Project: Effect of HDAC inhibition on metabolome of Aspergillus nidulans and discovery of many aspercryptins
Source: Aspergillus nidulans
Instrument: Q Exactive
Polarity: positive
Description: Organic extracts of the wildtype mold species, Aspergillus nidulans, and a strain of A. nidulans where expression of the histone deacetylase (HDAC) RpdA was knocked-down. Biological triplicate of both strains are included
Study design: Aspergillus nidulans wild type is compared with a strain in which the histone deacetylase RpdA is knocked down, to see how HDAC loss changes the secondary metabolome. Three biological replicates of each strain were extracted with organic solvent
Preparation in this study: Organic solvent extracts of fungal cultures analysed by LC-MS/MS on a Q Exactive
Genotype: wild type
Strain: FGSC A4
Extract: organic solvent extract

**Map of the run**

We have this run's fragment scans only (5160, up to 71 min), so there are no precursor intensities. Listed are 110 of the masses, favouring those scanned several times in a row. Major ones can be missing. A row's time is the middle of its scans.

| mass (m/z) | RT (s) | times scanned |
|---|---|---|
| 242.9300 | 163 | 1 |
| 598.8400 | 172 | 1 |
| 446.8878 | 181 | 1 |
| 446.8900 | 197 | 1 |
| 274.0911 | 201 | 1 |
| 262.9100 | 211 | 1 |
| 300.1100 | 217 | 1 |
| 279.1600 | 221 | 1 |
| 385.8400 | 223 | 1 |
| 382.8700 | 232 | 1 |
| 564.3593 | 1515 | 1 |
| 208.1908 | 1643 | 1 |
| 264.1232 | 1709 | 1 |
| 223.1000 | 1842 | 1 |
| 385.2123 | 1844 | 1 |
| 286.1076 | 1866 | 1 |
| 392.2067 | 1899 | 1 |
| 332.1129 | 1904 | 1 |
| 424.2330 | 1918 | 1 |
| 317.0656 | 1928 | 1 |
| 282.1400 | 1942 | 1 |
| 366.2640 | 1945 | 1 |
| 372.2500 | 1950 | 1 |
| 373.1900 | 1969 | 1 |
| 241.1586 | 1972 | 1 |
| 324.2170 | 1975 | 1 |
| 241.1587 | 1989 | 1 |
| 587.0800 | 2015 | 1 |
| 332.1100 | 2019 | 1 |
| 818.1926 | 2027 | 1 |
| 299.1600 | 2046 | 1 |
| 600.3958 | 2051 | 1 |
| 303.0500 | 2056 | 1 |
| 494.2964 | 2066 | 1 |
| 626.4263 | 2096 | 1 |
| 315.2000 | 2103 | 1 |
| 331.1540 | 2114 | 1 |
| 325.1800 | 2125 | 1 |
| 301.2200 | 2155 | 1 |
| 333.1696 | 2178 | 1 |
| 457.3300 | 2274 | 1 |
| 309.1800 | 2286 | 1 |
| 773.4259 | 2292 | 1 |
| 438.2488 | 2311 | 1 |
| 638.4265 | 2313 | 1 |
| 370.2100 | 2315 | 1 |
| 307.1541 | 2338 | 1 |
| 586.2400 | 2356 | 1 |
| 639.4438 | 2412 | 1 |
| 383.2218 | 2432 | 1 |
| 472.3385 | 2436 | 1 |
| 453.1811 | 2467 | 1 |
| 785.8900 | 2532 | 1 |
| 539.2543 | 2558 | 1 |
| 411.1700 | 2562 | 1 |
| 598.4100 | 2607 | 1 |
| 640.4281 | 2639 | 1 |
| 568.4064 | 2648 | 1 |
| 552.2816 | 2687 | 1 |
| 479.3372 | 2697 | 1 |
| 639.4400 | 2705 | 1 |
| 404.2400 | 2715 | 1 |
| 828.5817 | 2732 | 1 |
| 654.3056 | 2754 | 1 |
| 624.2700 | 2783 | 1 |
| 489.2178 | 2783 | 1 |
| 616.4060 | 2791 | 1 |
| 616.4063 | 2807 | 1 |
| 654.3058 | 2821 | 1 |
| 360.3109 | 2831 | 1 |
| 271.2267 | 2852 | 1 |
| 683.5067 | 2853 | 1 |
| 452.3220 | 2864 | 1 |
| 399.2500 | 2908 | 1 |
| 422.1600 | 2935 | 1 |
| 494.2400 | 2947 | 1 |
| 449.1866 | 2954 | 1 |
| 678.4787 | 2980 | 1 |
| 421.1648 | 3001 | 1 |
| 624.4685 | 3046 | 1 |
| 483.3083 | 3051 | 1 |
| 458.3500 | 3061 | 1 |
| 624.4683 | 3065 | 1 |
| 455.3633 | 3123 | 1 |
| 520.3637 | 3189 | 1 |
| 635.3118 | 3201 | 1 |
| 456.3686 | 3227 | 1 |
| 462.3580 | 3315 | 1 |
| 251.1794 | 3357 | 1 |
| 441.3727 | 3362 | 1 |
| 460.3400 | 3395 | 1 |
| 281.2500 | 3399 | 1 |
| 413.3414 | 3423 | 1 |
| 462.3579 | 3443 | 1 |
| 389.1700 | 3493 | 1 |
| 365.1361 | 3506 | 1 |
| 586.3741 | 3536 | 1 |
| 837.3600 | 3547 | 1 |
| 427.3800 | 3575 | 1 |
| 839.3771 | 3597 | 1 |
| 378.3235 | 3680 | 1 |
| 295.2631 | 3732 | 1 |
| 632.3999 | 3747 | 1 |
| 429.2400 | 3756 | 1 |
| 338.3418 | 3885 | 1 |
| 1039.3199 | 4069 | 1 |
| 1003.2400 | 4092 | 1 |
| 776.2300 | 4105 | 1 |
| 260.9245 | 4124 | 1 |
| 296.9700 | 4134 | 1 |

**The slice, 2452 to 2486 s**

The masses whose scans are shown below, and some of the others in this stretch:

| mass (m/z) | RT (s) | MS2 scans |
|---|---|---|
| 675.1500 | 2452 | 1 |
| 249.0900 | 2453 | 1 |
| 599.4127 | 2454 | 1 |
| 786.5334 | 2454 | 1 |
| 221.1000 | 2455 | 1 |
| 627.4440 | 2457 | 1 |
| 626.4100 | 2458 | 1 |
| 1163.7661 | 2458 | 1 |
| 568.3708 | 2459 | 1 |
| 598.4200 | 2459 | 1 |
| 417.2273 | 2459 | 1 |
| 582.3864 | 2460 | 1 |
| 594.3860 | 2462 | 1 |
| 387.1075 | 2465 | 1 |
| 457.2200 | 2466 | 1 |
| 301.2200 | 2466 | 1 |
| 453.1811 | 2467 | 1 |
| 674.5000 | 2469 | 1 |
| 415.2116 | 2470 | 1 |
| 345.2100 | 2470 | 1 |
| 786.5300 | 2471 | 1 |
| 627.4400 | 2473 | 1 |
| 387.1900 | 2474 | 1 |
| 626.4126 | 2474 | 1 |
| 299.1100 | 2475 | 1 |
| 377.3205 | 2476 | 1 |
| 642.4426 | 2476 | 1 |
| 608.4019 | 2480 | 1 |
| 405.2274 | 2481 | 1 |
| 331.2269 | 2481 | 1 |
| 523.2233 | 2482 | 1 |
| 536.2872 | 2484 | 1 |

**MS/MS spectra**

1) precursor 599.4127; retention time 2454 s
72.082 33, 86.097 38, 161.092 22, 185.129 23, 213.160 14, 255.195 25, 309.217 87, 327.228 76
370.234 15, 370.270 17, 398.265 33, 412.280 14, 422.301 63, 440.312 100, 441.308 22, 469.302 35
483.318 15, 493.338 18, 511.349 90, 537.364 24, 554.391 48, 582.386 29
Likely formula C29H51N5O7 ([M+NH4]+, ion C29H55N6O7+). Confidence 0.99. Likely class: Peptidomimetics.
Fragment ions:
- m/z 72.082 C4H10N+
- m/z 86.097 C5H12N+
- m/z 161.092 C6H13N2O3+
- m/z 185.129 C9H17N2O2+
- m/z 213.160 C11H21N2O2+
- m/z 255.195 C15H27O3+
- m/z 441.308 C22H41N4O5+ (C7H14N2O2 lost)
- m/z 469.302 C23H41N4O6+ (C6H14N2O lost)
- m/z 483.318 C24H43N4O6+ (C5H12N2O lost)
- m/z 493.338 C26H45N4O5+ (C3H10N2O2 lost)
- m/z 511.349 C26H47N4O6+ (C3H8N2O lost)
- m/z 537.364 C28H49N4O6+ (CH6N2O lost)
- m/z 554.391 C28H52N5O6+ (CH3NO lost)
- m/z 582.386 C29H52N5O7+ (NH3 lost)

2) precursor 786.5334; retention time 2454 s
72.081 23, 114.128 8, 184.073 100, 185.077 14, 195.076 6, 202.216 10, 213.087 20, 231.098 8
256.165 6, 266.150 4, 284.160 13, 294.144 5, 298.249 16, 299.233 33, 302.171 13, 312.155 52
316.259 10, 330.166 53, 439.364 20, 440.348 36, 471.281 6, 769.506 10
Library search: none. Formula: undetermined. Low-mass fragments fit 114.128 C7H16N+, 72.081 C4H10N+.

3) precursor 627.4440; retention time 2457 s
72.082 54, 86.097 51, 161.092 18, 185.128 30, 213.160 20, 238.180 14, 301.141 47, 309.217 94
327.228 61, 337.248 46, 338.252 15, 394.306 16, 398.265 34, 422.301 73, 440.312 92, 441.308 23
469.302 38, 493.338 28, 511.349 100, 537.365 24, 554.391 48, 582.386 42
Tentatively CCCCCCCC1CC(=O)NCC(=O)NC(C(C)C)C(=O)NC(CC(C)C)C(=O)NC(C)C(=O)NC(C(C)C)C(=O)O1 or a related isomer (C31H55N5O7, [M+NH4]+). Confidence 0.51. Likely class: Peptidomimetics.
Fragment ions:
- m/z 72.082 C4H10N+
- m/z 86.097 C5H12N+
- m/z 161.092 C6H13N2O3+
- m/z 185.128 C9H17N2O2+
- m/z 213.160 C11H21N2O2+
- m/z 238.180 C14H24NO2+
- m/z 441.308 C22H41N4O5+ (C9H18N2O2 lost)
- m/z 469.302 C23H41N4O6+ (C8H18N2O lost)
- m/z 493.338 C26H45N4O5+ (C5H14N2O2 lost)
- m/z 511.349 C26H47N4O6+ (C5H12N2O lost)
- m/z 537.365 C28H49N4O6+ (C3H10N2O lost)
- m/z 554.391 C28H52N5O6+ (C3H7NO lost)
- m/z 582.386 C29H52N5O7+ (C2H7N lost)

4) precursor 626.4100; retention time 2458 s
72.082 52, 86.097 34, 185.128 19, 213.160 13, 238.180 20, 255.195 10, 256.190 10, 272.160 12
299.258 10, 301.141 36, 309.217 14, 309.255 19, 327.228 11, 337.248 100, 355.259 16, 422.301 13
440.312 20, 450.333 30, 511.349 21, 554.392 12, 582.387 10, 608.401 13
Likely formula C31H55N5O8 ([M+H]+, ion C31H56N5O8+). Confidence 0.99.
Fragment ions:
- m/z 72.082 C4H10N+
- m/z 86.097 C5H12N+
- m/z 185.128 C9H17N2O2+
- m/z 213.160 C11H21N2O2+
- m/z 238.180 C14H24NO2+
- m/z 255.195 C15H27O3+
- m/z 272.160 C12H22N3O4+
- m/z 299.258 C18H35O3+
- m/z 301.141 C13H21N2O6+
- m/z 309.217 C17H29N2O3+
- m/z 309.255 C18H33N2O2+
- m/z 327.228 C17H31N2O4+
- m/z 422.301 C23H40N3O4+
- m/z 440.312 C23H42N3O5+ (C8H14N2O3 lost)
- m/z 450.333 C25H44N3O4+ (C6H12N2O4 lost)
- m/z 511.349 C26H47N4O6+ (C5H9NO2 lost)
- m/z 554.392 C28H52N5O6+ (C3H4O2 lost)
- m/z 582.387 C29H52N5O7+ (C2H4O lost)
- m/z 608.401 C31H54N5O7+ (H2O lost)

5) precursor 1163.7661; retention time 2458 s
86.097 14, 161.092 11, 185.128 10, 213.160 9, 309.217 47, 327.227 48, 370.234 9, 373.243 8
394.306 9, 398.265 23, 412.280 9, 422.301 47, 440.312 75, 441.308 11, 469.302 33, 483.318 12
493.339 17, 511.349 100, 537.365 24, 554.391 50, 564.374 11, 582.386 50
Likely formula C29H51N5O7 ([2M+H]+, ion C58H103N10O14+). This ion alone may not settle the call. Confidence 0.89.
Fragment ions:
- m/z 86.097 C5H12N+
- m/z 161.092 C6H13N2O3+
- m/z 185.128 C9H17N2O2+
- m/z 213.160 C11H21N2O2+
- m/z 370.234 C18H32N3O5+
- m/z 373.243 C13H29N10O3+
- m/z 412.280 C17H34N9O3+

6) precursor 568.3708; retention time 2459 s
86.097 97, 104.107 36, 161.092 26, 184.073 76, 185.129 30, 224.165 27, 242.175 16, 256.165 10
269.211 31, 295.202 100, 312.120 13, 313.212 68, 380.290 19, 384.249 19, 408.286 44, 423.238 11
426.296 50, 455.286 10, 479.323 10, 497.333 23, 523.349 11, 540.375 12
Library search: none. Formula: undetermined. Precursor loses CH3NO to 523.349. Low-mass fragments fit 161.092 C6H13N2O3+, 104.107 C5H14NO+, 86.097 C5H12N+. Commonly read as 104.107 (choline), though other structures fit.

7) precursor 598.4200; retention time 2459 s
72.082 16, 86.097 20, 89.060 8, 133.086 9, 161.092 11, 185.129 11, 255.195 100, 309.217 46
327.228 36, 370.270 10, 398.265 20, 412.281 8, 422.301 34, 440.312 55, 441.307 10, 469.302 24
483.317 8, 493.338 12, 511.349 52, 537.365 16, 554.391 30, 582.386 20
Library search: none. Formula: undetermined. Low-mass fragments fit 161.092 C6H13N2O3+, 89.060 C4H9O2+, 86.097 C5H12N+, 72.082 C4H10N+. Commonly read as 86.097 (leucine or isoleucine immonium), though other structures fit.

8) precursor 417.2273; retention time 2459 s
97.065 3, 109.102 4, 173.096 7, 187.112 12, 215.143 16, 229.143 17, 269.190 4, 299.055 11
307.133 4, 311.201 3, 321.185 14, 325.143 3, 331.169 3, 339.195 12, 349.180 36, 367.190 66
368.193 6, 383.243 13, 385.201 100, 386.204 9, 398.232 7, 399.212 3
Likely formula C24H32O6 ([M+H]+, ion C24H33O6+). Confidence 0.92.
Fragment ions:
- m/z 173.096 C12H13O+
- m/z 187.112 C13H15O+
- m/z 215.143 C15H19O+
- m/z 229.143 C12H21O4+ (C12H12O2 lost)
- m/z 269.190 C19H25O+ (C5H8O5 lost)
- m/z 321.185 C22H25O2+
- m/z 339.195 C22H27O3+ (C2H6O3 lost)
- m/z 349.180 C23H25O3+
- m/z 367.190 C23H27O4+
- m/z 385.201 C23H29O5+ (CH4O lost)

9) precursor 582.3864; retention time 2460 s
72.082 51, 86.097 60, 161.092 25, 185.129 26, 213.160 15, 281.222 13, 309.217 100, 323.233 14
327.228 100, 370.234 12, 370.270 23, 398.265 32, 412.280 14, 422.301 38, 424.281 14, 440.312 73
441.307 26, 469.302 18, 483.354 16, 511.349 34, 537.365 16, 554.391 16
Likely formula C29H51N5O7 ([M+H]+, ion C29H52N5O7+). Confidence 1.00. Likely class: Peptidomimetics.
Fragment ions:
- m/z 72.082 C4H10N+
- m/z 86.097 C5H12N+
- m/z 161.092 C6H13N2O3+
- m/z 185.129 C9H17N2O2+
- m/z 213.160 C11H21N2O2+
- m/z 281.222 C16H29N2O2+
- m/z 370.234 C18H32N3O5+
- m/z 370.270 C19H36N3O4+
- m/z 398.265 C20H36N3O5+ (C9H16N2O2 lost)
- m/z 412.280 C21H38N3O5+ (C8H14N2O2 lost)
- m/z 422.301 C23H40N3O4+ (C6H12N2O3 lost)
- m/z 424.281 C22H38N3O5+ (C7H14N2O2 lost)
- m/z 440.312 C23H42N3O5+ (C6H10N2O2 lost)
- m/z 441.307 C22H41N4O5+ (C7H11NO2 lost)
- m/z 469.302 C23H41N4O6+ (C6H11NO lost)
- m/z 483.354 C25H47N4O5+ (C4H5NO2 lost)
- m/z 511.349 C26H47N4O6+ (C3H5NO lost)
- m/z 537.365 C28H49N4O6+ (CH3NO lost)
- m/z 554.391 C28H52N5O6+ (CO lost)

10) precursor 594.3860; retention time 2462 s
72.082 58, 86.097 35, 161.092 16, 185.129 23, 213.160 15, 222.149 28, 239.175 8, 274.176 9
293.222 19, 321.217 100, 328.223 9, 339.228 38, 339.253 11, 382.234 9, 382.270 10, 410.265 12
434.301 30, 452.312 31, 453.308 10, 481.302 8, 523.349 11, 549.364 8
Likely formula C30H51N5O7 ([M+H]+, ion C30H52N5O7+). Confidence 1.00.
Possible structures for C30H51N5O7 [M+H]+ (probability):
- CCCCCC=CCC1CC(=O)NCC(=O)NC(C(C)C)C(=O)NC(CC(C)C)C(=O)NC(C)C(=O)NC(C)C(=O)O1 (in silico) 12%
- something else 88%
Fragment ions:
- m/z 72.082 C4H10N+
- m/z 86.097 C5H12N+
- m/z 161.092 C6H13N2O3+
- m/z 185.129 C9H17N2O2+
- m/z 213.160 C11H21N2O2+
- m/z 222.149 C13H20NO2+
- m/z 239.175 C13H23N2O2+
- m/z 274.176 C12H24N3O4+
- m/z 293.222 C17H29N2O2+
- m/z 328.223 C16H30N3O4+
- m/z 339.253 C18H33N3O3+•
- m/z 382.234 C19H32N3O5+
- m/z 382.270 C20H36N3O4+
- m/z 410.265 C21H36N3O5+ (C9H16N2O2 lost)
- m/z 434.301 C24H40N3O4+ (C6H12N2O3 lost)
- m/z 452.312 C24H42N3O5+ (C6H10N2O2 lost)
- m/z 453.308 C23H41N4O5+ (C7H11NO2 lost)
- m/z 481.302 C24H41N4O6+ (C6H11NO lost)
- m/z 523.349 C27H47N4O6+ (C3H5NO lost)
- m/z 549.364 C29H49N4O6+ (CH3NO lost)

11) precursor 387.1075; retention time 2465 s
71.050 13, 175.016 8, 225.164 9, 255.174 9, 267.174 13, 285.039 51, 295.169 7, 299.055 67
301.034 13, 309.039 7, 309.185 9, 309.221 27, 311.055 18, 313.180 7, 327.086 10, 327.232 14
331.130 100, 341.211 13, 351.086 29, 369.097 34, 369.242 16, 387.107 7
Likely formula C20H18O8 ([M+H]+, ion C20H19O8+). Confidence 0.72.
Possible structures for C20H18O8 [M+H]+ (probability):
- versicolorone, CC(=O)CCC(CO)c1c(O)cc2c(c1O)C(=O)c1c(O)cc(O)cc1C2=O 15%
- CC(=O)CCCC(O)c1c(O)cc2c(c1O)C(=O)c1c(O)cc(O)cc1C2=O 10%
- something else 75%
Fragment ions:
- m/z 71.050 C4H7O+
- m/z 285.039 C15H9O6+ (C5H10O2 lost)
- m/z 299.055 C16H11O6+ (C4H8O2 lost)
- m/z 301.034 C15H9O7+ (C5H10O lost)
- m/z 309.039 C17H9O6+
- m/z 311.055 C17H11O6+ (C3H8O2 lost)
- m/z 327.086 C18H15O6+ (C2H4O2 lost)
- m/z 351.086 C20H15O6+ (2 H2O lost)
- m/z 369.097 C20H17O7+ (H2O lost)
- m/z 387.107 precursor

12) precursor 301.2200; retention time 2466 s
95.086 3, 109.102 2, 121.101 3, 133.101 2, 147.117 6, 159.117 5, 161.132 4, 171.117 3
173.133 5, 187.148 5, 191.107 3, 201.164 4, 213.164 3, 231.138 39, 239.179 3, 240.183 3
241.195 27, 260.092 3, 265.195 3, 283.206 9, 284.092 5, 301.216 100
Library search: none. Formula: undetermined. Low-mass fragments fit 109.102 C8H13+, 95.086 C7H11+.

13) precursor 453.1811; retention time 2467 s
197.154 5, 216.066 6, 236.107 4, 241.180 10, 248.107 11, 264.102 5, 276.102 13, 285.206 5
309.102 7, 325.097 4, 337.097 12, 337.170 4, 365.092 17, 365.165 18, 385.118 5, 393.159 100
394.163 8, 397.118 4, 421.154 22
Likely formula C28H24N2O4 ([M+H]+, ion C28H25N2O4+). Confidence 0.85.
Fragment ions:
- m/z 216.066 C12H10NO3+
- m/z 236.107 C16H14NO+
- m/z 248.107 C17H14NO+
- m/z 264.102 C17H14NO2+ (C11H11NO2 lost)
- m/z 276.102 C18H14NO2+ (C10H11NO2 lost)
- m/z 309.102 C21H13N2O+ (C7H12O3 lost)
- m/z 337.097 C22H13N2O2+ (C6H12O2 lost)
- m/z 337.170 C24H21N2+ (C4H4O4 lost)
- m/z 365.092 C23H13N2O3+ (C5H12O lost)
- m/z 365.165 C25H21N2O+ (C3H4O3 lost)
- m/z 385.118 C23H17N2O4+ (C5H8 lost)
- m/z 393.159 C26H21N2O2+ (C2H4O2 lost)
- m/z 397.118 C24H17N2O4+ (C4H8 lost)
- m/z 421.154 C27H21N2O3+ (CH4O lost)

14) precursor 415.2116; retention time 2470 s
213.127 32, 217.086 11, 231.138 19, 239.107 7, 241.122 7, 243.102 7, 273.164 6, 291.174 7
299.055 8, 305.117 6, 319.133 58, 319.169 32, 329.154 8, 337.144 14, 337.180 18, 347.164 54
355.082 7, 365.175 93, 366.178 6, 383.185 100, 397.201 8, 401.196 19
The ion is C24H31O6+. Confidence 1.00.
Fragment ions:
- m/z 213.127 C15H17O+
- m/z 217.086 C13H13O3+ (C11H18O3 lost)
- m/z 231.138 C15H19O2+ (C9H12O4 lost)
- m/z 239.107 C16H15O2+ (C8H16O4 lost)
- m/z 241.122 C16H17O2+ (C8H14O4 lost)
- m/z 243.102 C15H15O3+ (C9H16O3 lost)
- m/z 273.164 C21H21+
- m/z 291.174 C21H23O+ (C3H8O5 lost)
- m/z 319.133 C21H19O3+
- m/z 319.169 C22H23O2+
- m/z 329.154 C23H21O2+
- m/z 337.144 C21H21O4+
- m/z 337.180 C22H25O3+ (C2H6O3 lost)
- m/z 347.164 C23H23O3+
- m/z 365.175 C23H25O4+
- m/z 383.185 C23H27O5+ (CH4O lost)
- m/z 397.201 C24H29O5+ (H2O lost)
- m/z 401.196 C23H29O6+ (CH2 lost)

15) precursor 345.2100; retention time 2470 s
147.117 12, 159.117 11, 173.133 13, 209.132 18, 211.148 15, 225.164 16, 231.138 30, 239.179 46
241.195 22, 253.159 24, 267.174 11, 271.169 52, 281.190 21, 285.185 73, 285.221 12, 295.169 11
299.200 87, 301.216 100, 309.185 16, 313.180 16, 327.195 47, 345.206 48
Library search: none. Formula: undetermined. Low-mass fragments fit 173.133 C13H17+, 159.117 C12H15+, 147.117 C11H15+.

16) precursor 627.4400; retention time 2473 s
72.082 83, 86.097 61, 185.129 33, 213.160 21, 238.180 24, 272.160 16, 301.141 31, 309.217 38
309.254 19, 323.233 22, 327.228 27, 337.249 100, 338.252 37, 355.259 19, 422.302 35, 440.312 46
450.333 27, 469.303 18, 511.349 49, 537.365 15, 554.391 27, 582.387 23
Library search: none. Formula: undetermined. Low-mass fragments fit 86.097 C5H12N+, 72.082 C4H10N+. Commonly read as 86.097 (leucine or isoleucine immonium), though other structures fit.

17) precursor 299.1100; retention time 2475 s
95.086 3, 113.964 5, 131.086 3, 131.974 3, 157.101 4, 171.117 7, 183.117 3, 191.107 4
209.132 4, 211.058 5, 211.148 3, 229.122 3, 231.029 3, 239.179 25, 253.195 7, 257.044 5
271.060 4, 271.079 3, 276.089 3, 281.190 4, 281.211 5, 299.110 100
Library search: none. Formula: undetermined. Precursor loses C2H4 to 271.079. Low-mass fragments fit 171.117 C13H15+, 157.101 C12H13+, 131.086 C10H11+, 95.086 C7H11+.

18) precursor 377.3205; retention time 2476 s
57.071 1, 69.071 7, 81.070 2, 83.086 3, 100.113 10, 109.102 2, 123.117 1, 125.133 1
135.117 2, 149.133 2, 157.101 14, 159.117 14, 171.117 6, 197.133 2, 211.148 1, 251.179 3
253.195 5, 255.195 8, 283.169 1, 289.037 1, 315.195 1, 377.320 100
The ion is C28H41+. Confidence 0.99.
Possible structures for C28H44O2 [M+H-2H2O]+ (probability):
- CC1=C(C=CC2=CCCC3(C)C2CCC3C(C)C=CC(C)C(C)C)CC(O)CC1O 6%
- CC(C)C(C)C=CC(C)C1CCC2C3=C(CCC21C)C1(C)CCC(O)CC1(O)C=C3 (in silico) 5%
- something else 89%
Fragment ions:
- m/z 57.071 C4H9+
- m/z 69.071 C5H9+
- m/z 81.070 C6H9+
- m/z 83.086 C6H11+
- m/z 109.102 C8H13+
- m/z 123.117 C9H15+
- m/z 125.133 C9H17+
- m/z 135.117 C10H15+
- m/z 149.133 C11H17+
- m/z 157.101 C12H13+
- m/z 159.117 C12H15+
- m/z 171.117 C13H15+
- m/z 197.133 C15H17+ (C13H24 lost)
- m/z 211.148 C16H19+ (C12H22 lost)
- m/z 251.179 C19H23+ (C9H18 lost)
- m/z 253.195 C19H25+ (C9H16 lost)
- m/z 377.320 precursor

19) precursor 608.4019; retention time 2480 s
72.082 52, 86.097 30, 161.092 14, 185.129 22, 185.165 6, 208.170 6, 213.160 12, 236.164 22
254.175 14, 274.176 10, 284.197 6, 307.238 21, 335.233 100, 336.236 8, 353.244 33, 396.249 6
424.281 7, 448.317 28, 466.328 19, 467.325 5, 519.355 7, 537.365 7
Likely formula C31H53N5O7 ([M+H]+, ion C31H54N5O7+). Confidence 0.99.
Fragment ions:
- m/z 72.082 C4H10N+
- m/z 86.097 C5H12N+
- m/z 161.092 C6H13N2O3+
- m/z 185.129 C9H17N2O2+
- m/z 185.165 C10H21N2O+
- m/z 208.170 C13H22NO+
- m/z 213.160 C11H21N2O2+
- m/z 236.164 C14H22NO2+
- m/z 254.175 C14H24NO3+
- m/z 274.176 C12H24N3O4+
- m/z 284.197 C14H26N3O3+
- m/z 307.238 C18H31N2O2+
- m/z 335.233 C19H31N2O3+
- m/z 353.244 C19H33N2O4+
- m/z 396.249 C20H34N3O5+
- m/z 424.281 C22H38N3O5+ (C9H16N2O2 lost)
- m/z 448.317 C25H42N3O4+ (C6H12N2O3 lost)
- m/z 466.328 C25H44N3O5+ (C6H10N2O2 lost)
- m/z 467.325 C24H43N4O5+ (C7H11NO2 lost)
- m/z 519.355 C28H47N4O5+ (C3H7NO2 lost)
- m/z 537.365 C28H49N4O6+ (C3H5NO lost)

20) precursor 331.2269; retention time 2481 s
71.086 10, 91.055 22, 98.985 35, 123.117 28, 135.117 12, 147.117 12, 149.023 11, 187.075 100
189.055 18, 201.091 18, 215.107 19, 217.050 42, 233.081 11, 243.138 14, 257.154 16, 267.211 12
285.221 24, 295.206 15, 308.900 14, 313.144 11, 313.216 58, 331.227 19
Likely formula C21H30O3 ([M+H]+, ion C21H31O3+). Confidence 0.76.
Fragment ions:
- m/z 71.086 C5H11+
- m/z 91.055 C7H7+
- m/z 123.117 C9H15+
- m/z 135.117 C10H15+ (C11H16O3 lost)
- m/z 147.117 C11H15+ (C10H16O3 lost)
- m/z 149.023 C8H5O3+ (C13H26 lost)
- m/z 187.075 C12H11O2+ (C9H20O lost)
- m/z 189.055 C11H9O3+ (C10H22 lost)
- m/z 201.091 C13H13O2+ (C8H18O lost)
- m/z 215.107 C14H15O2+ (C7H16O lost)
- m/z 243.138 C16H19O2+ (C5H12O lost)
- m/z 257.154 C17H21O2+ (C4H10O lost)
- m/z 267.211 C20H27+ (CH2O2 + H2O lost)
- m/z 285.221 C20H29O+ (CH2O2 lost)
- m/z 295.206 C21H27O+ (2 H2O lost)
- m/z 313.216 C21H29O2+ (H2O lost)
- m/z 331.227 precursor

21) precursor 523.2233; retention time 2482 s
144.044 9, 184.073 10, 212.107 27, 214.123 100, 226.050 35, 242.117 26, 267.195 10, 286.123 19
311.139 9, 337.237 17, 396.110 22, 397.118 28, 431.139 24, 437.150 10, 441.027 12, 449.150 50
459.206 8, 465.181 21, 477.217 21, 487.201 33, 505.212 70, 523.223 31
Best formula C32H30N2O5 as [M+H]+; not identified further.
Fragment ions:
- m/z 144.044 C9H6NO+
- m/z 212.107 C14H14NO+
- m/z 214.123 C14H16NO+
- m/z 226.050 C13H8NO3+
- m/z 242.117 C15H16NO2+
- m/z 286.123 C20H16NO+
- m/z 396.110 C24H16N2O4+•
- m/z 397.118 C24H17N2O4+ (C8H14O lost)
- m/z 437.150 C27H21N2O4+ (C5H10O lost)
- m/z 449.150 C28H21N2O4+ (C4H10O lost)
- m/z 459.206 C31H27N2O2+ (CH2O2 + H2O lost)
- m/z 465.181 C29H25N2O4+ (C3H6O lost)
- m/z 477.217 C31H29N2O3+ (CH2O2 lost)
- m/z 487.201 C32H27N2O3+ (2 H2O lost)
- m/z 505.212 C32H29N2O4+ (H2O lost)
- m/z 523.223 precursor

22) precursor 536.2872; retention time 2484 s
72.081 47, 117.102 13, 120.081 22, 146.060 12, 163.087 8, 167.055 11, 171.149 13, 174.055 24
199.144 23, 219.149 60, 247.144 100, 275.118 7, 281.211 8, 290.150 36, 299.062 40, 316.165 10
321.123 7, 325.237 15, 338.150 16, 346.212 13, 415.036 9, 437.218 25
Likely formula C29H37N5O5 ([M+H]+, ion C29H38N5O5+). Confidence 0.81.
Fragment ions:
- m/z 72.081 C4H10N+
- m/z 117.102 C5H13N2O+
- m/z 120.081 C8H10N+
- m/z 146.060 C9H8NO+
- m/z 163.087 C9H11N2O+
- m/z 171.149 C9H19N2O+
- m/z 174.055 C10H8NO2+
- m/z 199.144 C10H19N2O2+
- m/z 219.149 C13H19N2O+
- m/z 247.144 C14H19N2O2+
- m/z 275.118 C18H15N2O+
- m/z 281.211 C17H29O3+
- m/z 290.150 C15H20N3O3+
- m/z 316.165 C17H22N3O3+
- m/z 338.150 C19H20N3O3+ (C10H18N2O2 lost)
- m/z 346.212 C19H28N3O3+ (C10H10N2O2 lost)
- m/z 437.218 C24H29N4O4+ (C5H9NO lost)

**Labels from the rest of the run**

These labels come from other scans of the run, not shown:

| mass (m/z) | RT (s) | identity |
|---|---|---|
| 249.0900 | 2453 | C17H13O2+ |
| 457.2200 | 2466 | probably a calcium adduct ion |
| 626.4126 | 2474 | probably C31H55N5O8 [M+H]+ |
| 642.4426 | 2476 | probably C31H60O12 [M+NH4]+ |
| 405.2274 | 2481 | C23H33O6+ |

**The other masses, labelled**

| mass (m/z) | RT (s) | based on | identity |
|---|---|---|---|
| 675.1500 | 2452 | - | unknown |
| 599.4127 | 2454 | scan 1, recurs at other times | probably C29H51N5O7 [M+NH4]+ (perhaps background, or a peak's tail) |
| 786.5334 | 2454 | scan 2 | unknown |
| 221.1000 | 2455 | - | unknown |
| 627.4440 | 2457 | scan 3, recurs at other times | tentatively CCCCCCCC1CC(=O)NCC(=O)NC(C(C)C)C(=O)NC(CC(C)C)C(=O)NC(C)C(=O)NC(C(C)C)C(=O)O1 or an isomer, C31H55N5O7 [M+NH4]+ (perhaps background, or a peak's tail) |
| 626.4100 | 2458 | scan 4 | probably C31H55N5O8 [M+H]+ |
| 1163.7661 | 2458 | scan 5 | probably C29H51N5O7 [2M+H]+ |
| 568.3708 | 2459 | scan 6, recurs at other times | unknown (perhaps background, or a peak's tail) |
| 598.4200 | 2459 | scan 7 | unknown |
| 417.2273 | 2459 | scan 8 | probably C24H32O6 [M+H]+ |
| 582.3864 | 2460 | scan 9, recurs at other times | probably C29H51N5O7 [M+H]+ (perhaps background, or a peak's tail) |
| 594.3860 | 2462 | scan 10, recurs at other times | probably C30H51N5O7 [M+H]+ (perhaps background, or a peak's tail) |
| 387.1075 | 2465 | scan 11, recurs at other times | probably C20H18O8 [M+H]+ (perhaps background, or a peak's tail) |
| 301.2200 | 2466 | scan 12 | unknown |
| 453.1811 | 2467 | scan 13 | probably C28H24N2O4 [M+H]+ |
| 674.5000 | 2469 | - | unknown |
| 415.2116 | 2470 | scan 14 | C24H31O6+ |
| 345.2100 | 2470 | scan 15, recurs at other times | unknown (perhaps background, or a peak's tail) |
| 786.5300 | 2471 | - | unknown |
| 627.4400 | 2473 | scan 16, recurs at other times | unknown (perhaps background, or a peak's tail) |
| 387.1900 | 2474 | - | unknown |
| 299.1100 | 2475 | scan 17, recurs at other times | unknown (perhaps background, or a peak's tail) |
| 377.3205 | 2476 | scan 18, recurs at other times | C28H41+ (perhaps background, or a peak's tail) |
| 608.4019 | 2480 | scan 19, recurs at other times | probably C31H53N5O7 [M+H]+ (perhaps background, or a peak's tail) |
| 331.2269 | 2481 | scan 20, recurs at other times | probably C21H30O3 [M+H]+ (perhaps background, or a peak's tail) |
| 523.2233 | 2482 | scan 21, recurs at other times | probably C32H30N2O5 [M+H]+ (perhaps background, or a peak's tail) |
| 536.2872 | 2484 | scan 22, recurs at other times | probably C29H37N5O5 [M+H]+ (perhaps background, or a peak's tail) |